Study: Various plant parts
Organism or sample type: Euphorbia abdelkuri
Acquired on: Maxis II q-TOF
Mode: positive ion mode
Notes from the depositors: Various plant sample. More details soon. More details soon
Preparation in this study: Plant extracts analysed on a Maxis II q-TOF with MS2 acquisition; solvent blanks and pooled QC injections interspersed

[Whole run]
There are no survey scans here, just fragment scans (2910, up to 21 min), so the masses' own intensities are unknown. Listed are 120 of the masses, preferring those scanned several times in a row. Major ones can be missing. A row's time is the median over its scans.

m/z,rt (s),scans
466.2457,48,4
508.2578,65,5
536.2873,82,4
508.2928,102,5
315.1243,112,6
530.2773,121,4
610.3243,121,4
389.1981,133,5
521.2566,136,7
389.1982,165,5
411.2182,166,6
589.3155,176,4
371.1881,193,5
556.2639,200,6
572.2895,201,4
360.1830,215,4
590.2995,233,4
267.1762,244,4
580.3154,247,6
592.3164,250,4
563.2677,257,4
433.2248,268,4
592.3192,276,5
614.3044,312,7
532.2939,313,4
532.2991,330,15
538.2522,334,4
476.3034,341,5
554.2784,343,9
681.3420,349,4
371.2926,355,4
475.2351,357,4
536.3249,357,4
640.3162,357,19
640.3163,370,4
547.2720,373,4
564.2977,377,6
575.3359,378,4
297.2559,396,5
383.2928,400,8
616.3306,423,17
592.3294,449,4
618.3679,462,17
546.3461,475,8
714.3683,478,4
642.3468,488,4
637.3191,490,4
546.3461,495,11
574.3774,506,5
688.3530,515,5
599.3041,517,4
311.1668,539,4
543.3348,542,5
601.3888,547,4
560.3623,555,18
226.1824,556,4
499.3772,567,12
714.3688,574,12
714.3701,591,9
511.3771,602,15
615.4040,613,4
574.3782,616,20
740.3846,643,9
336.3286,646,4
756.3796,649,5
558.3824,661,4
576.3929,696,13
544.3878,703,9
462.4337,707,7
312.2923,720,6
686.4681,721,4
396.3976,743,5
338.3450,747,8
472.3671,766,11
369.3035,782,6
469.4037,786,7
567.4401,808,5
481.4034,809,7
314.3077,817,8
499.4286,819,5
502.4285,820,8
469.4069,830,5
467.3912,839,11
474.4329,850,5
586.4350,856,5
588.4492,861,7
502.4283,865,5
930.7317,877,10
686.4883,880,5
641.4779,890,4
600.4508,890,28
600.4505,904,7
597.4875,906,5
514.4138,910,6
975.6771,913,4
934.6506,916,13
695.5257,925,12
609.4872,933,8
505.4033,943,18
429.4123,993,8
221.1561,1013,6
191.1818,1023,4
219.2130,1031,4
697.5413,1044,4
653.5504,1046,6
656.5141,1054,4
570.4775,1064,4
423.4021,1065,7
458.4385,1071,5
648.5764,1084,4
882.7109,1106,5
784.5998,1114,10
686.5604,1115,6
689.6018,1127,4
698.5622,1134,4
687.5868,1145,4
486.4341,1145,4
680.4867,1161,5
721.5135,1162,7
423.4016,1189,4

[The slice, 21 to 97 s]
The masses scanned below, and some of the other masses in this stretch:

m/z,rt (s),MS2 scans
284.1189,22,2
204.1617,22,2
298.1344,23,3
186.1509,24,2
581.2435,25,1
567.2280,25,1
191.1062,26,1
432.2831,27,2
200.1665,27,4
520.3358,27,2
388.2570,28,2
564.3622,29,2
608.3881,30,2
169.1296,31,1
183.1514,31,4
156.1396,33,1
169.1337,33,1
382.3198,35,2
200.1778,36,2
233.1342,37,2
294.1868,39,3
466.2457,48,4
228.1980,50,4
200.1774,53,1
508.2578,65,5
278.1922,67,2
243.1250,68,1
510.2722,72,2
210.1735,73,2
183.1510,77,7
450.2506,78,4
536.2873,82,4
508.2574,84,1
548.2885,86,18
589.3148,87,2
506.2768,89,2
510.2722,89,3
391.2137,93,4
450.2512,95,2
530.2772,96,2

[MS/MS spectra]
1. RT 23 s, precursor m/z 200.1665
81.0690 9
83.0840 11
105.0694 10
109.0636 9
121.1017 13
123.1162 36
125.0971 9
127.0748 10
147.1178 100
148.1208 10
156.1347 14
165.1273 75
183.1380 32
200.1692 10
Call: Best ion formula, uncertain: C11H22NO2+. This spectrum alone may not be enough to confirm it. Estimated probability 0.66.
Assigned peaks: m/z 183.1380 C11H19O2+; m/z 165.1273 C11H17O+; m/z 147.1178 C11H15+; m/z 127.0748 C7H11O2+; m/z 125.0971 C8H13O+; m/z 123.1162 C9H15+; m/z 121.1017 C9H13+; m/z 109.0636 C7H9O+; m/z 105.0694 C8H9+; m/z 83.0840 C6H11+; m/z 81.0690 C6H9+

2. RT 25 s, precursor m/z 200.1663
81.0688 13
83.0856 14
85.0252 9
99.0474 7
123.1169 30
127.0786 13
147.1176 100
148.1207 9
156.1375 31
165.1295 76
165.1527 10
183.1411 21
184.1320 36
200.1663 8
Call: Precursor loses NH3 to 183.1411, H2O + NH3 to 165.1295. Fragments with one fitting formula: 83.0856 C6H11+. No confident formula. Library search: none.

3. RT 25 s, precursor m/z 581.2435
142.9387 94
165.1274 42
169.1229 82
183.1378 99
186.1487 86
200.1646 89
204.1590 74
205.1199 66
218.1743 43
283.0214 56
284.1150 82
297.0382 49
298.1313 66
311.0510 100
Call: Best ion formula, uncertain: C26H45O10S2+. Another ion of the same compound would help confirm this.

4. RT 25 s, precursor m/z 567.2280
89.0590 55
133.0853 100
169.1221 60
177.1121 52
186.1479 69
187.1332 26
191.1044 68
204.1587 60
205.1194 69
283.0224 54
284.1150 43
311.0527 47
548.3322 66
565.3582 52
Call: Fragments with one fitting formula: 89.0590 C4H9O2+. Often a marker: 89.0590 (polyethylene glycol unit); isomers are possible. No confident formula. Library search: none.

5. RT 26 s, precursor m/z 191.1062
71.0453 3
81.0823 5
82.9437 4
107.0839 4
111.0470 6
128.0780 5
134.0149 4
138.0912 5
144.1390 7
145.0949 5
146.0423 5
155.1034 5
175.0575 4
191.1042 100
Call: Best ion formula, uncertain: C10H16NaO2+. Another ion of the same compound would help confirm this.

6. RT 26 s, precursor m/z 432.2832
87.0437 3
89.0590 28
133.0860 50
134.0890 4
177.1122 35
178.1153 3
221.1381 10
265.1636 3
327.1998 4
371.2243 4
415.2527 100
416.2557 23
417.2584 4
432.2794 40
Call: [M+NH4]+ of C18H38O10, probably Nonaethylene glycol, OCCOCCOCCOCCOCCOCCOCCOCCOCCO. Estimated probability 0.87. Likely class: Organooxygen compounds.
Assigned peaks: m/z 432.2794 precursor; m/z 415.2527 C18H39O10+; m/z 371.2243 C16H35O9+ (*OCCOCCOCCOCCOCCOCCOCCOCCO); m/z 327.1998 C14H31O8+ (*OCCOCCOCCOCCOCCOCCOCCO); m/z 221.1381 C10H21O5+ (*CCOCCOCCOCCOCCO); m/z 177.1122 C8H17O4+ (*CCOCCOCCOCCO); m/z 133.0860 C6H13O3+ (*CCOCCOCCO); m/z 89.0590 C4H9O2+ (*CCOCCO)
Chance of each structure for C18H38O10 [M+NH4]+: Nonaethylene glycol, OCCOCCOCCOCCOCCOCCOCCOCCOCCO, p=0.87; not listed, p=0.13

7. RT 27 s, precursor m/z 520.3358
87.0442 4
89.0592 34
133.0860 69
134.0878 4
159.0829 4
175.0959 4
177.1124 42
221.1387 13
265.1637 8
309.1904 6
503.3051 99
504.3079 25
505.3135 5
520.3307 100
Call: [M+NH4]+ of C22H46O12, probably undecaethylene glycol, OCCOCCOCCOCCOCCOCCOCCOCCOCCOCCOCCO. Estimated probability 0.86. Likely class: Organooxygen compounds.
Assigned peaks: m/z 520.3307 precursor; m/z 503.3051 C22H47O12+; m/z 265.1637 C12H25O6+ (*CCOCCOCCOCCOCCOCCO); m/z 221.1387 C10H21O5+ (*CCOCCOCCOCCOCCO); m/z 177.1124 C8H17O4+ (*CCOCCOCCOCCO); m/z 133.0860 C6H13O3+ (*CCOCCOCCO); m/z 89.0592 C4H9O2+ (*CCOCCO); m/z 87.0442 C4H7O2+
Chance of each structure for C22H46O12 [M+NH4]+: undecaethylene glycol, OCCOCCOCCOCCOCCOCCOCCOCCOCCOCCOCCO, p=0.86; not listed, p=0.14

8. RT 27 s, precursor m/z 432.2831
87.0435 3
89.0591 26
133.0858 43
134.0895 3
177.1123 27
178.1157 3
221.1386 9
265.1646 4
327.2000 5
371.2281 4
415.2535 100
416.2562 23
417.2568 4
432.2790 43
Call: [M+NH4]+ of C18H38O10, probably Nonaethylene glycol, OCCOCCOCCOCCOCCOCCOCCOCCOCCO. Estimated probability 0.87. Likely class: Organooxygen compounds.
Assigned peaks: m/z 432.2790 precursor; m/z 415.2535 C18H39O10+; m/z 371.2281 C16H35O9+ (*OCCOCCOCCOCCOCCOCCOCCOCCO); m/z 327.2000 C14H31O8+ (*OCCOCCOCCOCCOCCOCCOCCO); m/z 221.1386 C10H21O5+ (*CCOCCOCCOCCOCCO); m/z 177.1123 C8H17O4+ (*CCOCCOCCOCCO); m/z 133.0858 C6H13O3+ (*CCOCCOCCO); m/z 89.0591 C4H9O2+ (*CCOCCO)
Chance of each structure for C18H38O10 [M+NH4]+: Nonaethylene glycol, OCCOCCOCCOCCOCCOCCOCCOCCOCCO, p=0.87; not listed, p=0.13

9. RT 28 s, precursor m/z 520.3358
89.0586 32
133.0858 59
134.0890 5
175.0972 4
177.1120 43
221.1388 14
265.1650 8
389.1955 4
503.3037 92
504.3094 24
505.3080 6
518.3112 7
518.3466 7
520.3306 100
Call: [M+NH4]+ of C22H46O12, probably undecaethylene glycol, OCCOCCOCCOCCOCCOCCOCCOCCOCCOCCOCCO. Estimated probability 0.82. Likely class: Organooxygen compounds.
Assigned peaks: m/z 520.3306 precursor; m/z 503.3037 C22H47O12+; m/z 265.1650 C12H25O6+ (*CCOCCOCCOCCOCCOCCO); m/z 221.1388 C10H21O5+ (*CCOCCOCCOCCOCCO); m/z 177.1120 C8H17O4+ (*CCOCCOCCOCCO); m/z 175.0972 C8H15O4+; m/z 133.0858 C6H13O3+ (*CCOCCOCCO); m/z 89.0586 C4H9O2+ (*CCOCCO)
Chance of each structure for C22H46O12 [M+NH4]+: undecaethylene glycol, OCCOCCOCCOCCOCCOCCOCCOCCOCCOCCOCCO, p=0.82; not listed, p=0.18

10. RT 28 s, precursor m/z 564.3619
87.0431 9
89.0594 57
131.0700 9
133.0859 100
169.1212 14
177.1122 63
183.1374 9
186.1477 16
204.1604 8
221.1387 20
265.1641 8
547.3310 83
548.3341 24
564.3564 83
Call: C24H50O13, [M+NH4]+: dodecaethylene glycol or an isomer (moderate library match). OCCOCCOCCOCCOCCOCCOCCOCCOCCOCCOCCOCCO. Belongs to Organic oxygen compounds / Organooxygen compounds.
Assigned peaks: m/z 564.3564 precursor; m/z 547.3310 C24H51O13+; m/z 265.1641 C12H25O6+; m/z 221.1387 C10H21O5+; m/z 177.1122 C8H17O4+; m/z 133.0859 C6H13O3+; m/z 131.0700 C6H11O3+; m/z 89.0594 C4H9O2+; m/z 87.0431 C4H7O2+

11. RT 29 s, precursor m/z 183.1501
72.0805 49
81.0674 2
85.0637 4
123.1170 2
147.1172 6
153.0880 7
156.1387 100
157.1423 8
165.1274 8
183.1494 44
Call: Ion C10H19N2O+, likely [M+H]+ of C10H18N2O; structure open. Estimated probability 0.97.
Assigned peaks: m/z 183.1494 precursor; m/z 156.1387 C9H18NO+; m/z 72.0805 C4H10N+

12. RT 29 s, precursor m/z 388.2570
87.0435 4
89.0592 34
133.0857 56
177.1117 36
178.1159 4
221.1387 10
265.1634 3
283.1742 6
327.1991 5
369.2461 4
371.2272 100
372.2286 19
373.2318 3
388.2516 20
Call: [M+NH4]+ of C16H34O9, probably Octaethylene glycol, OCCOCCOCCOCCOCCOCCOCCOCCO. Estimated probability 0.89. Likely class: Organooxygen compounds.
Assigned peaks: m/z 388.2516 precursor; m/z 371.2272 C16H35O9+; m/z 327.1991 C14H31O8+ (*OCCOCCOCCOCCOCCOCCOCCO); m/z 283.1742 C12H27O7+ (*OCCOCCOCCOCCOCCOCCO); m/z 177.1117 C8H17O4+ (*CCOCCOCCOCCO); m/z 133.0857 C6H13O3+ (*CCOCCOCCO); m/z 89.0592 C4H9O2+ (*CCOCCO); m/z 87.0435 C4H7O2+
Chance of each structure for C16H34O9 [M+NH4]+: Octaethylene glycol, OCCOCCOCCOCCOCCOCCOCCOCCO, p=0.89; not listed, p=0.11

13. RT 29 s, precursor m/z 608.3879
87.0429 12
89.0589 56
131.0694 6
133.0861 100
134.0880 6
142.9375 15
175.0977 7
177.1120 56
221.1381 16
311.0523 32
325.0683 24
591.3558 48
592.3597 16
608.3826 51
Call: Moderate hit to HO-PEG13-OH, O(CCOCCOCCO)CCOCCOCCOCCOCCOCCOCCOCCOCCOCCO; C26H54O14 as [M+NH4]+. The formula is firmer than the structure.
Assigned peaks: m/z 221.1381 C10H21O5+; m/z 177.1120 C8H17O4+; m/z 133.0861 C6H13O3+; m/z 89.0589 C4H9O2+; m/z 87.0429 C4H7O2+

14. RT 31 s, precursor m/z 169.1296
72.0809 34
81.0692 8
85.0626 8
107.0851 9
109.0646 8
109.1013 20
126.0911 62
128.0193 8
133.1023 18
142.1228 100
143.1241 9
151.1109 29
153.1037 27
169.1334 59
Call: Fragments with one fitting formula: 72.0809 C4H10N+. No confident formula. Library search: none.

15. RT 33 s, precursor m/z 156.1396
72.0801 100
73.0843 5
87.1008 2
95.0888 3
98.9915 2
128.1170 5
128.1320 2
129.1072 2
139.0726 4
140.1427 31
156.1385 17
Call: Best ion formula, uncertain: C9H18NO+. This scan alone may not settle the call. Estimated probability 0.74.
Assigned peaks: m/z 156.1385 precursor; m/z 72.0801 C4H10N+

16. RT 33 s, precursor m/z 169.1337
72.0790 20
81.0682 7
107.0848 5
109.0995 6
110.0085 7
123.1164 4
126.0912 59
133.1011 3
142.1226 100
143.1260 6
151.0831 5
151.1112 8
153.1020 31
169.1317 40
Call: Ion C9H17N2O+, likely [M+H]+ of C9H16N2O; structure open. Estimated probability 0.79.
Assigned peaks: m/z 169.1317 precursor; m/z 153.1020 C8H13N2O+; m/z 142.1226 C8H16NO+; m/z 126.0912 C7H12NO+; m/z 109.0995 C8H13+; m/z 107.0848 C8H11+; m/z 81.0682 C6H9+; m/z 72.0790 C4H10N+

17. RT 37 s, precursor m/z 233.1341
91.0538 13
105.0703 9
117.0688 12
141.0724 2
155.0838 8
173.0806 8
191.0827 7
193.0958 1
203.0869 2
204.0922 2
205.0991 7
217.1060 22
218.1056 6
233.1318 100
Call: Best ion formula, uncertain: C18H17+. May be an in-source fragment. Estimated probability 0.51.
Assigned peaks: m/z 233.1318 precursor; m/z 205.0991 C16H13+; m/z 203.0869 C16H11+; m/z 155.0838 C12H11+; m/z 117.0688 C9H9+; m/z 105.0703 C8H9+; m/z 91.0538 C7H7+

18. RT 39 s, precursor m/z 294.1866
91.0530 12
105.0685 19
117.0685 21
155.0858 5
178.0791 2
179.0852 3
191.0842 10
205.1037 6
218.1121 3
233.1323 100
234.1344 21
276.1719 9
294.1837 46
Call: Ion formula C20H24NO+; adduct and structure open. Estimated probability 1.00. Likely class: Dibenzocycloheptenes.
Assigned peaks: m/z 294.1837 precursor; m/z 276.1719 C20H22N+; m/z 233.1323 C18H17+; m/z 191.0842 C15H11+; m/z 155.0858 C12H11+; m/z 117.0685 C9H9+; m/z 105.0685 C8H9+; m/z 91.0530 C7H7+

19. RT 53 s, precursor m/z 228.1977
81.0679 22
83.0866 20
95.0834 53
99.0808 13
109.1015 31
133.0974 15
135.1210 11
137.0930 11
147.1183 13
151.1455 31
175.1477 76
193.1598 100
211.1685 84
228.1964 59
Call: Ion formula C13H26NO2+; adduct and structure open. Estimated probability 1.00. Likely class: Fatty Acyls.
Assigned peaks: m/z 228.1964 precursor; m/z 211.1685 C13H23O2+; m/z 193.1598 C13H21O+; m/z 175.1477 C13H19+; m/z 147.1183 C11H15+; m/z 109.1015 C8H13+; m/z 99.0808 C6H11O+; m/z 95.0834 C7H11+; m/z 83.0866 C6H11+; m/z 81.0679 C6H9+

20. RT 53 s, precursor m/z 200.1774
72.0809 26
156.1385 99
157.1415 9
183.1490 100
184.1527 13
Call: Ion formula C10H22N3O+; adduct and structure open. Estimated probability 1.00.
Assigned peaks: m/z 183.1490 C10H19N2O+; m/z 156.1385 C9H18NO+; m/z 72.0809 C4H10N+
Chance of each structure for C10H18N2O [M+NH4]+: N-(1-cyano-2-methylpropyl)-2,2-dimethylpropanamide, CC(C)C(C#N)NC(=O)C(C)(C)C, p=0.16; N-(2-cyanobutan-2-yl)-2,2-dimethylpropanamide, CCC(C)(C#N)NC(=O)C(C)(C)C, p=0.10; N-(1-cyanobutyl)-2,2-dimethylpropanamide, CCCC(C#N)NC(=O)C(C)(C)C, p=0.06; N-(1-cyano-2-methylpropyl)-3-methylbutanamide, CC(C)CC(=O)NC(C#N)C(C)C, p=0.05; not listed, p=0.63

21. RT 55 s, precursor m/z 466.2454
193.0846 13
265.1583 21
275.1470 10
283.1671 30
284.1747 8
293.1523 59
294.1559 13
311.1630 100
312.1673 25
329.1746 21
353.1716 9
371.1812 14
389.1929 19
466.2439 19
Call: No confident formula. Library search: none.

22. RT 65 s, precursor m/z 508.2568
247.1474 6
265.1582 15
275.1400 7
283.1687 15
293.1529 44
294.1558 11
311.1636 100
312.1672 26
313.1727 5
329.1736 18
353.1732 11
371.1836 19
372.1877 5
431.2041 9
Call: Ion C26H38NO9+, likely [M+NH4]+ of C26H34O9; structure open. Estimated probability 0.97.
Assigned peaks: m/z 431.2041 C24H31O7+; m/z 371.1836 C22H27O5+; m/z 329.1736 C20H25O4+; m/z 311.1636 C20H23O3+; m/z 283.1687 C19H23O2+; m/z 275.1400 C20H19O+; m/z 265.1582 C19H21O+; m/z 247.1474 C19H19+

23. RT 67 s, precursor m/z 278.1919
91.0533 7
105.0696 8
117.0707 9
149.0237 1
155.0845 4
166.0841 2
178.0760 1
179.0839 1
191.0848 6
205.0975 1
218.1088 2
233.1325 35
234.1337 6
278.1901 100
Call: Best ion formula, uncertain: C20H24N+. This scan alone may not settle the call. Estimated probability 0.75.
Assigned peaks: m/z 278.1901 precursor; m/z 233.1325 C18H17+; m/z 191.0848 C15H11+; m/z 155.0845 C12H11+; m/z 117.0707 C9H9+; m/z 105.0696 C8H9+; m/z 91.0533 C7H7+

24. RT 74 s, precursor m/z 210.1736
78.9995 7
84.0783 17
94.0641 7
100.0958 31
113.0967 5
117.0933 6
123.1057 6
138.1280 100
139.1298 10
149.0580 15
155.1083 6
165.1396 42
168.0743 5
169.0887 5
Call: Fragments with one fitting formula: 165.1396 C10H17N2+, 138.1280 C9H16N+. No confident formula. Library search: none.

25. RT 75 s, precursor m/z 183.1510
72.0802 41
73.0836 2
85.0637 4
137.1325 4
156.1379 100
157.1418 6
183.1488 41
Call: Ion C10H19N2O+, likely [M+H]+ of C10H18N2O; structure open. Estimated probability 0.99.
Assigned peaks: m/z 183.1488 precursor; m/z 156.1379 C9H18NO+; m/z 72.0802 C4H10N+

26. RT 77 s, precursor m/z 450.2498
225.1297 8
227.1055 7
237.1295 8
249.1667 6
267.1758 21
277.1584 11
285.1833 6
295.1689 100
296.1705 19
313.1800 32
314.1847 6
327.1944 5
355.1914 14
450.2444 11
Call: No confident formula. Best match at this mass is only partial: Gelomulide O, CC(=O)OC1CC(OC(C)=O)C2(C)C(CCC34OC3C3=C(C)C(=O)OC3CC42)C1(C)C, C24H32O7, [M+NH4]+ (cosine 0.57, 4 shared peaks). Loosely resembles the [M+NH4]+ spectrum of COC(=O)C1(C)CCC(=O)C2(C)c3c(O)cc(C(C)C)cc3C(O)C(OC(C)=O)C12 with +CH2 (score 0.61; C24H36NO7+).

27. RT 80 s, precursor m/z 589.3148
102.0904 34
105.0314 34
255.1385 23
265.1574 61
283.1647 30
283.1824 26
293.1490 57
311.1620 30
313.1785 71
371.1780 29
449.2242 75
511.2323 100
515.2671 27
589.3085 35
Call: Best ion formula, uncertain: C31H45N2O9+. Another ion of the same compound would help confirm this. Estimated probability 0.74.
Assigned peaks: m/z 589.3085 precursor; m/z 515.2671 C29H39O8+; m/z 511.2323 C29H35O8+; m/z 449.2242 C23H33N2O7+; m/z 371.1780 C17H27N2O7+; m/z 293.1490 C15H21N2O4+; m/z 283.1824 C18H23N2O+; m/z 283.1647 C14H23N2O4+; m/z 265.1574 C19H21O+; m/z 255.1385 C17H19O2+; m/z 105.0314 C7H5O+; m/z 102.0904 C5H12NO+

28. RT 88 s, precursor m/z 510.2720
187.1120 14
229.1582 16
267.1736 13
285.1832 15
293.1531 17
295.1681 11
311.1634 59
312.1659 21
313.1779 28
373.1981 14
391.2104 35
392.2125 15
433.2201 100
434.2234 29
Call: Best ion formula, uncertain: C26H40NO9+. This scan alone may not settle the call. Estimated probability 0.78.
Assigned peaks: m/z 433.2201 C24H33O7+; m/z 391.2104 C22H31O6+; m/z 373.1981 C22H29O5+; m/z 313.1779 C20H25O3+; m/z 285.1832 C19H25O2+; m/z 267.1736 C19H23O+; m/z 229.1582 C16H21O+; m/z 187.1120 C13H15O+

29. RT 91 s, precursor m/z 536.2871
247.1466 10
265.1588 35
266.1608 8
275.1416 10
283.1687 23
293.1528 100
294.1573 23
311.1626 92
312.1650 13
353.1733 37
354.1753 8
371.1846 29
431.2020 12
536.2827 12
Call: Ion C28H42NO9+, likely [M+NH4]+ of C28H38O9; structure open. Estimated probability 0.94.
Assigned peaks: m/z 536.2827 precursor; m/z 431.2020 C24H31O7+; m/z 371.1846 C22H27O5+; m/z 311.1626 C20H23O3+; m/z 293.1528 C20H21O2+; m/z 283.1687 C19H23O2+; m/z 275.1416 C20H19O+; m/z 265.1588 C19H21O+; m/z 247.1466 C19H19+

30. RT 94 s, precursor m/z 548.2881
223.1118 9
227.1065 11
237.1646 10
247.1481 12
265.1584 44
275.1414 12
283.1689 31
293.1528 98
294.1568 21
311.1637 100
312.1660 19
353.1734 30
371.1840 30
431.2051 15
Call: Ion C29H42NO9+, likely [M+NH4]+ of C29H38O9; structure open. Estimated probability 0.96. Likely class: Prenol lipids.
Assigned peaks: m/z 431.2051 C24H31O7+; m/z 371.1840 C22H27O5+; m/z 353.1734 C22H25O4+; m/z 311.1637 C20H23O3+; m/z 293.1528 C20H21O2+; m/z 283.1689 C19H23O2+; m/z 275.1414 C20H19O+; m/z 265.1584 C19H21O+; m/z 247.1481 C19H19+; m/z 237.1646 C18H21+; m/z 227.1065 C15H15O2+; m/z 223.1118 C16H15O+

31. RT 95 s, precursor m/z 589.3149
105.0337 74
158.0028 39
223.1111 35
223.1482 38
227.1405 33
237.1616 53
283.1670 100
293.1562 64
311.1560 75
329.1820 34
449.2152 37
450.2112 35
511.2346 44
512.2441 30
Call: Best ion formula, uncertain: C31H45N2O9+. Another ion of the same compound would help confirm this. Estimated probability 0.76.
Assigned peaks: m/z 511.2346 C29H35O8+; m/z 450.2112 C23H32NO8+; m/z 449.2152 C24H33O8+; m/z 223.1482 C17H19+; m/z 223.1111 C16H15O+; m/z 105.0337 C7H5O+

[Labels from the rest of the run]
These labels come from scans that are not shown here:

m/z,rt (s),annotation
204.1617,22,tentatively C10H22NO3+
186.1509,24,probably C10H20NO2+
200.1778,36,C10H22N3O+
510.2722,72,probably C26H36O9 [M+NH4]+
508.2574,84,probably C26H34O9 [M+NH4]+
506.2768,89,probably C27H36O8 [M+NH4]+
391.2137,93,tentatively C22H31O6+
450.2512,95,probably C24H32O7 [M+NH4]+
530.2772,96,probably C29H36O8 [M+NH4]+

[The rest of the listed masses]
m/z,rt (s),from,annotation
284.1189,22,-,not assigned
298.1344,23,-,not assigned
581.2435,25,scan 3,tentatively C26H45O10S2+
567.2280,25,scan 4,not assigned
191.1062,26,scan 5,tentatively C10H16NaO2+
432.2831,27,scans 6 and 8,"likely Nonaethylene glycol, C18H38O10 [M+NH4]+, usually a lab contaminant"
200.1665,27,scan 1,tentatively C11H22NO2+
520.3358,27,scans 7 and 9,"likely undecaethylene glycol, C22H46O12 [M+NH4]+, usually a lab contaminant"
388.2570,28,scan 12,"likely Octaethylene glycol, C16H34O9 [M+NH4]+, usually a lab contaminant"
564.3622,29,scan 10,"tentatively dodecaethylene glycol or an isomer, C24H50O13 [M+NH4]+, usually a lab contaminant"
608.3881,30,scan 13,"tentatively HO-PEG13-OH or an isomer, C26H54O14 [M+NH4]+, usually a lab contaminant"
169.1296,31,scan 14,not assigned
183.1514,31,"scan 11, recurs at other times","probably C10H18N2O [M+H]+ (perhaps background, or a peak's tail)"
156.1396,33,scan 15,tentatively C9H18NO+
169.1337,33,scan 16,probably C9H16N2O [M+H]+
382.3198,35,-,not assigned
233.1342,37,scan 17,tentatively C18H17+
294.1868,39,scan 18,C20H24NO+
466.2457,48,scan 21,not assigned
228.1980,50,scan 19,C13H26NO2+
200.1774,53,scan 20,C10H22N3O+
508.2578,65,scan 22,probably C26H34O9 [M+NH4]+
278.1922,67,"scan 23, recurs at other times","tentatively C20H24N+ (perhaps background, or a peak's tail)"
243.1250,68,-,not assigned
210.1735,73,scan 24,not assigned
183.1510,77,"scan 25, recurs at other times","probably C10H18N2O [M+H]+ (perhaps background, or a peak's tail)"
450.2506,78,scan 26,not assigned
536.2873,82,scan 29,probably C28H38O9 [M+NH4]+
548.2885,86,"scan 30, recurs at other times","probably C29H38O9 [M+NH4]+ (perhaps background, or a peak's tail)"
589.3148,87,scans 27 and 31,tentatively C31H45N2O9+
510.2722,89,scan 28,tentatively C26H40NO9+